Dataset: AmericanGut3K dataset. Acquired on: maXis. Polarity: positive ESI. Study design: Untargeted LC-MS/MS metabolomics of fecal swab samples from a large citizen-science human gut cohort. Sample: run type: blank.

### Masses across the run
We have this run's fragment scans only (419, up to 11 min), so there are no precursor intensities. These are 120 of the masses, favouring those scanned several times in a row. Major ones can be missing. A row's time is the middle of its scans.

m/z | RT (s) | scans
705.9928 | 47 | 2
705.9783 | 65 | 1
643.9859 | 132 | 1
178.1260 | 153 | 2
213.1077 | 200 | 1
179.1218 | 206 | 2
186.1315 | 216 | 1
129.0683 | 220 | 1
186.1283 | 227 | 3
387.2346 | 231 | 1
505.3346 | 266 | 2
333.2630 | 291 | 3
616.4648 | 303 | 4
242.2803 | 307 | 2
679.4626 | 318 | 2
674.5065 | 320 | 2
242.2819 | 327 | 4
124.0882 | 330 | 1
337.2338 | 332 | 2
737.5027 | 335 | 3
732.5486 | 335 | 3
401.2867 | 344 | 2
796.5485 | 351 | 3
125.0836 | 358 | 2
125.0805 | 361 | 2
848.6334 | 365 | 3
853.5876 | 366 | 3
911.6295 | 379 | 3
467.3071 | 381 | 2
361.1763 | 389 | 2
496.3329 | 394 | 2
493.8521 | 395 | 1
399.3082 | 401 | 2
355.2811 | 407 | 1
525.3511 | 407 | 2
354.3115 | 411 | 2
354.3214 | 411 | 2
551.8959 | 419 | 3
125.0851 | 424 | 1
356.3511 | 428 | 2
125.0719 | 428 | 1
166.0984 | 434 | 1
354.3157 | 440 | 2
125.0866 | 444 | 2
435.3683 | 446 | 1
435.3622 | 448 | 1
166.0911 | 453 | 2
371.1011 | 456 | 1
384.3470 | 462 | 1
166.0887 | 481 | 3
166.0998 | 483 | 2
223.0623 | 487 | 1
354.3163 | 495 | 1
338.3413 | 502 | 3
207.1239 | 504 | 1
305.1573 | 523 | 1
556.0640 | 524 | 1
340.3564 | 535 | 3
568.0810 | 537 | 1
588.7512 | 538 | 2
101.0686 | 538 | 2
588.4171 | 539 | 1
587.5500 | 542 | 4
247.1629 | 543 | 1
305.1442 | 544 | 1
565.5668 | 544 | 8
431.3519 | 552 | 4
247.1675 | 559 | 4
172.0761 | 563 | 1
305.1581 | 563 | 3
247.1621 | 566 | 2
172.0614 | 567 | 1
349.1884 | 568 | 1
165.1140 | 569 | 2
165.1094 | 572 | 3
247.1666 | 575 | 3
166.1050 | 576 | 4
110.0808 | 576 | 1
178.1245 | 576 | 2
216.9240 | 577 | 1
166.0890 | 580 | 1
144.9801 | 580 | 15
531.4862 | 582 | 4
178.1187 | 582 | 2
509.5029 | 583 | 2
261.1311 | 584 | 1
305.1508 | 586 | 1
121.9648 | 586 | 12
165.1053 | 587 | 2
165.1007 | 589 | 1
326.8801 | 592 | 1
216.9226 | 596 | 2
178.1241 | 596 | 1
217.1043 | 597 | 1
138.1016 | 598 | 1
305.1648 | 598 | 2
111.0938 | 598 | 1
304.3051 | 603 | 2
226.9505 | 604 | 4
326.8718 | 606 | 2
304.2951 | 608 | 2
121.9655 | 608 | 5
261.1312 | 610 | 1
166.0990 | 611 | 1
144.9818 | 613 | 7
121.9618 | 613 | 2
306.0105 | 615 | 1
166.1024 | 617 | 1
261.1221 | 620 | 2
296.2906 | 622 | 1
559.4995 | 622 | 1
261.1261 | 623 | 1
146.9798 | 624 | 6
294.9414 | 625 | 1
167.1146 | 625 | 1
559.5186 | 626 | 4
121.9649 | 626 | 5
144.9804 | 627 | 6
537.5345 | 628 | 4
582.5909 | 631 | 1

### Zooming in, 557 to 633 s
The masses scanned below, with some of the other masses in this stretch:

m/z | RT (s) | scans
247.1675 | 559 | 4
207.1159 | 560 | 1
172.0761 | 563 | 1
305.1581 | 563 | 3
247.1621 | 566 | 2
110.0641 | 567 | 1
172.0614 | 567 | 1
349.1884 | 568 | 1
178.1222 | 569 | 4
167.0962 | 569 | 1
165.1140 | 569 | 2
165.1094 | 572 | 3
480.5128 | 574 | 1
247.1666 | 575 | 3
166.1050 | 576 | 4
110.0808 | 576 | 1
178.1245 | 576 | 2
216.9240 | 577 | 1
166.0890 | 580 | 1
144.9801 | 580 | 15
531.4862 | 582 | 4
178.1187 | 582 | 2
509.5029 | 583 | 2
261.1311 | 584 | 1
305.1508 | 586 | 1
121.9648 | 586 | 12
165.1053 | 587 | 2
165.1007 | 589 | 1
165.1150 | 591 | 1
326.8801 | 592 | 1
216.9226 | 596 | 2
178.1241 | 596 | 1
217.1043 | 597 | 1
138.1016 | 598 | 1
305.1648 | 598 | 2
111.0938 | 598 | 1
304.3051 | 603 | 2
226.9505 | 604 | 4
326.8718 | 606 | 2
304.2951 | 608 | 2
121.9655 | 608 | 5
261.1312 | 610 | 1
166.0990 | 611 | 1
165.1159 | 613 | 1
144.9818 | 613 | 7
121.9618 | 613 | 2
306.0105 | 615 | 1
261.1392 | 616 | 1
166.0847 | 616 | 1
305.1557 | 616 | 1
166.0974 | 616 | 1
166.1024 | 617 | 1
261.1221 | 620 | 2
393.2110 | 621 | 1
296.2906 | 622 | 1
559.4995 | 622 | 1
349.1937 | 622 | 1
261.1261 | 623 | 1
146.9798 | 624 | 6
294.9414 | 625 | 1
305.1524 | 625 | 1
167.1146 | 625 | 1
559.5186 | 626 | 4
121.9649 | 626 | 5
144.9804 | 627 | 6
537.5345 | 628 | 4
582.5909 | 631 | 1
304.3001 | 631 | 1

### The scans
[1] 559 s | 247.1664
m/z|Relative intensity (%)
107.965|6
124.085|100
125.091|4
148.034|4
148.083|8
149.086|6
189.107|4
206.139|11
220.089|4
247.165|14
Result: Best ion formula, uncertain: C12H19N6+. This scan alone may not settle the call.

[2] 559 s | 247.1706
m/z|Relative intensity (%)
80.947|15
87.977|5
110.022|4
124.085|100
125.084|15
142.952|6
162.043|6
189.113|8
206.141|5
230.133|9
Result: Best ion formula, uncertain: C16H23O2+. This scan alone may not settle the call. Much of the strong signal is not assigned to this ion.

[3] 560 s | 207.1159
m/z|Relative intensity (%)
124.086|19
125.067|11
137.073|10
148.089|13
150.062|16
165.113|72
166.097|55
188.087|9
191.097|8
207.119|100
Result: Unassigned.

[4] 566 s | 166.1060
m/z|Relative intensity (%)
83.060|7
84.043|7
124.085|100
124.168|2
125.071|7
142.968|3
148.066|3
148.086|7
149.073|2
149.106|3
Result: Fragments with one fitting formula: 83.060 C4H7N2+.

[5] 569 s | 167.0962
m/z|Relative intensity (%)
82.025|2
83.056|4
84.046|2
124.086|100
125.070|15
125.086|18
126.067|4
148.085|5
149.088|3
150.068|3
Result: Mass differences fit C2H2O to 125.086.

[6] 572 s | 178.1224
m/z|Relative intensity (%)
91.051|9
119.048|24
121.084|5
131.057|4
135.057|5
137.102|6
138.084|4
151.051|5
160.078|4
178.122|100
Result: Ion formula C11H16NO+; adduct and structure open.

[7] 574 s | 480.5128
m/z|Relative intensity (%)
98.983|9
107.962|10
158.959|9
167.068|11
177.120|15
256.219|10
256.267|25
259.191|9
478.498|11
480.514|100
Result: Best ion formula, uncertain: C32H66NO+. This scan alone may not settle the call.

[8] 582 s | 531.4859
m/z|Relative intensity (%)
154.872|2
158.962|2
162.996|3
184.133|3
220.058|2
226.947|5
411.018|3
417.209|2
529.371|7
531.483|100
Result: Ion formula C32H64N2NaO2+; adduct and structure open. Another ion of the same compound would help confirm this.

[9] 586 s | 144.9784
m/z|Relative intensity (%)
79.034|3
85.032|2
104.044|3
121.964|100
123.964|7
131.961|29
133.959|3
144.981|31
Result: Likely inorganic or metal-containing ion.

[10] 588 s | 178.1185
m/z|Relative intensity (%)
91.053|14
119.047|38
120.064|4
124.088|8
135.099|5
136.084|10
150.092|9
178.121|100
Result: Mass differences fit 3 H2O to 124.088. Fragments with one fitting formula: 120.064 C4H10NO3+.

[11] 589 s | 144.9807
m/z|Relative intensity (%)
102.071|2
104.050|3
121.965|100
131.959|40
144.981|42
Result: Likely inorganic or metal-containing ion.

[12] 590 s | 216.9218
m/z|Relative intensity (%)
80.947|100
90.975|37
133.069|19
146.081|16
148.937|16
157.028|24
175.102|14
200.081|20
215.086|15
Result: Probably not a sample metabolite as such: salt cluster ion, C2H2O4ClNa4+. This scan alone may not settle the call.

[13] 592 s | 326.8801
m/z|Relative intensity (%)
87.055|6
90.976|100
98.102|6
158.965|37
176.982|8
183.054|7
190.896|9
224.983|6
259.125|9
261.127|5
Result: Likely inorganic or metal-containing ion. This scan alone may not settle the call.

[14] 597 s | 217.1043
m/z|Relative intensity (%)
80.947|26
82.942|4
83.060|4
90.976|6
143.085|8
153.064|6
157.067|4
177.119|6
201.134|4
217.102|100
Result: Likely inorganic or metal-containing ion. This scan alone may not settle the call.

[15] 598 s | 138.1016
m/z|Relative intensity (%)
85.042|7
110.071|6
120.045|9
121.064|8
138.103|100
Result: Best ion formula, uncertain: C7H12N3+. This scan alone may not settle the call.

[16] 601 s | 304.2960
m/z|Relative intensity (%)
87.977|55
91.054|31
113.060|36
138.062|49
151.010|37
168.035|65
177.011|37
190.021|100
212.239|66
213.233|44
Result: Mass differences fit C3H9NO2 to 213.233. Fragments with one fitting formula: 91.054 C7H7+. Often a marker: 91.054 (benzyl or tropylium); isomers are possible.

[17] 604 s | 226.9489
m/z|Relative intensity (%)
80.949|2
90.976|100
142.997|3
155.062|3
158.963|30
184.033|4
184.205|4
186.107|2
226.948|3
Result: Likely salt cluster ion. This scan alone may not settle the call.

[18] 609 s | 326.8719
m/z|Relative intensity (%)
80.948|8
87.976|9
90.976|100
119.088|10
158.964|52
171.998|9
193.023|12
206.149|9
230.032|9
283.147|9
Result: Likely inorganic or metal-containing ion. This scan alone may not settle the call.

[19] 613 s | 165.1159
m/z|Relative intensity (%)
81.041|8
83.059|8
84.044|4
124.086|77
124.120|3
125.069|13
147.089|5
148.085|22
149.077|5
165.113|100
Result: Not annotated.

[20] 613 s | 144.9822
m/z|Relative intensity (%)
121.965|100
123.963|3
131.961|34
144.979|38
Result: Likely inorganic or metal-containing ion.

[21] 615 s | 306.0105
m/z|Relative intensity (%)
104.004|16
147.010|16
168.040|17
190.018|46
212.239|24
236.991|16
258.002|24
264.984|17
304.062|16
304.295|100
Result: Unassigned.

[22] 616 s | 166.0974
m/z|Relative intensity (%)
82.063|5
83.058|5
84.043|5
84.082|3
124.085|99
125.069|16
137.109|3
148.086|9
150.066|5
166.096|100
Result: Best ion formula, uncertain: C8H12N3O+. This scan alone may not settle the call.

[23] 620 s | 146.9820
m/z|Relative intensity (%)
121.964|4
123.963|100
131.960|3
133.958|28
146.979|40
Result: Likely inorganic or metal-containing ion.

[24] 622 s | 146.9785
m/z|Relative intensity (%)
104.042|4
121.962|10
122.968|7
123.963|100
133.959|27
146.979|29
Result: Likely inorganic or metal-containing ion.

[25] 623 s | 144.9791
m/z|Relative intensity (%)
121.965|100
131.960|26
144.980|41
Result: Likely inorganic or metal-containing ion.

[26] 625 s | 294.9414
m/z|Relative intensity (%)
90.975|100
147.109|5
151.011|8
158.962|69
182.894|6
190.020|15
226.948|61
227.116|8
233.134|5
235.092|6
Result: Likely salt cluster ion.

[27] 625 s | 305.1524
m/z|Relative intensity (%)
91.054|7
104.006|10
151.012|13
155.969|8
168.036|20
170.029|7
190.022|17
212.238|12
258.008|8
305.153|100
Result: Best ion formula, uncertain: C16H22ClN4+. This scan alone may not settle the call.

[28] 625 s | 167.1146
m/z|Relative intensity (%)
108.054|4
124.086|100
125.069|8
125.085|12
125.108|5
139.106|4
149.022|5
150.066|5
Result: Fragments with one fitting formula: 124.086 C6H10N3+.

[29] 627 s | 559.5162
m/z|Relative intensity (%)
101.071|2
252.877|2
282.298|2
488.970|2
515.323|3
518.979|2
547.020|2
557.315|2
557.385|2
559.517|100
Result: Best ion formula, uncertain: C34H68N2NaO2+. Another ion of the same compound would help confirm this.

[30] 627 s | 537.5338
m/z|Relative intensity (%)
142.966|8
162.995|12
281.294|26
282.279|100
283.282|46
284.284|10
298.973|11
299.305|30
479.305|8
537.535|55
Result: Best ion formula, uncertain: C34H69N2O2+.
Chance of each structure for C34H68N2O2 [M+H]+:
- N-[2-(hexadecanoylamino)ethyl]hexadecanamide, CCCCCCCCCCCCCCCC(=O)NCCNC(=O)CCCCCCCCCCCCCCC 21%
- 2-hexyl-N-[2-(2-hexyldecanoylamino)ethyl]decanamide, CCCCCCCCC(CCCCCC)C(=O)NCCNC(=O)C(CCCCCC)CCCCCCCC 4%
- not listed 75%
Assigned peaks:
- 281.294: C18H37N2+
- 282.279: C18H36NO+
- 299.305: C18H39N2O+
- 537.535: precursor

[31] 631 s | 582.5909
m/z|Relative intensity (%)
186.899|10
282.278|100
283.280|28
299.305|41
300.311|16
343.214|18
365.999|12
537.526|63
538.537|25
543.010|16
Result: Best ion formula, uncertain: C36H76N3O2+. This scan alone may not settle the call.

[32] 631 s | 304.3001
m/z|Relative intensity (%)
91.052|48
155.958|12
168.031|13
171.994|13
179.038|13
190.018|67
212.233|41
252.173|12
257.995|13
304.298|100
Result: Ion formula C21H38N+; adduct and structure open. Much of the strong signal is not assigned to this ion.

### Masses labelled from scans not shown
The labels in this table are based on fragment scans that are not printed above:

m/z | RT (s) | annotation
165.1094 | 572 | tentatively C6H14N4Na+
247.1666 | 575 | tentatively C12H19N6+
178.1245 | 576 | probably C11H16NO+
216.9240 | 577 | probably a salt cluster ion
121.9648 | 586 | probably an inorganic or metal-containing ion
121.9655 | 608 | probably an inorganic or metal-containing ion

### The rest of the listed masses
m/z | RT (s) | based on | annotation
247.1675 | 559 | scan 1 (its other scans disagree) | tentatively C12H19N6+
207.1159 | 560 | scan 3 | unknown
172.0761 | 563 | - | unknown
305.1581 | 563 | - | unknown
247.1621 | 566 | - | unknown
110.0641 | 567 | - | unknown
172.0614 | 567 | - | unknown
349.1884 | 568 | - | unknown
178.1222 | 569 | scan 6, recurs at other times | probably C11H16NO+ (perhaps background, or a peak's tail)
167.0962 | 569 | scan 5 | unknown
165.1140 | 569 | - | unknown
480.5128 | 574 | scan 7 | tentatively C32H66NO+
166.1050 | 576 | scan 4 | unknown
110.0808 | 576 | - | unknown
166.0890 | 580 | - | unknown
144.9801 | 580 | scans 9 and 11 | probably an inorganic or metal-containing ion
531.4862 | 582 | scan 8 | probably C32H64N2NaO2+
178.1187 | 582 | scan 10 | unknown
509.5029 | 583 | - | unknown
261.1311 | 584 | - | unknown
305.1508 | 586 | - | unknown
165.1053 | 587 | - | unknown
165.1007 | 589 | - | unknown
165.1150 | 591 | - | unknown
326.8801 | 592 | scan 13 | probably an inorganic or metal-containing ion
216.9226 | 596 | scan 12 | probably a salt cluster ion
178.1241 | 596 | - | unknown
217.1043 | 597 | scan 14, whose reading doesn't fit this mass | unknown
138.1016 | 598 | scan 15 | tentatively C7H12N3+
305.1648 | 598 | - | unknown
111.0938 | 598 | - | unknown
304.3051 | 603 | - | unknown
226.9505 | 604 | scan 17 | probably a salt cluster ion
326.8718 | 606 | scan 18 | probably an inorganic or metal-containing ion
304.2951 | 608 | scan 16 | unknown
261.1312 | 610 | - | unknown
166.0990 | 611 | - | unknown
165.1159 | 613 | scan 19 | unknown
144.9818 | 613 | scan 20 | probably an inorganic or metal-containing ion
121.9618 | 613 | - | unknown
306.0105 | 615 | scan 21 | unknown
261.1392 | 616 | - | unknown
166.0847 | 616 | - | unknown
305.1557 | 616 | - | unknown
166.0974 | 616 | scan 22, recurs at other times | tentatively C8H12N3O+ (perhaps background, or a peak's tail)
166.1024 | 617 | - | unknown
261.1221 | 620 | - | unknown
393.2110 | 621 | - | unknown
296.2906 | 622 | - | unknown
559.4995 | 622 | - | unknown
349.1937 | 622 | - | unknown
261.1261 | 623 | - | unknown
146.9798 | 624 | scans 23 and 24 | probably an inorganic or metal-containing ion
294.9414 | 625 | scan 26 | probably a salt cluster ion
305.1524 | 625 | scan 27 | tentatively C16H22ClN4+
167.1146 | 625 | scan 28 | unknown
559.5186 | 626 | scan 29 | tentatively C34H68N2NaO2+
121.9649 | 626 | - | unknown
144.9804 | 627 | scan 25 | probably an inorganic or metal-containing ion
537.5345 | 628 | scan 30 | tentatively C34H69N2O2+
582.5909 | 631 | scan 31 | tentatively C36H76N3O2+
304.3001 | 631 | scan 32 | probably C21H38N+ (the spectrum may be mixed)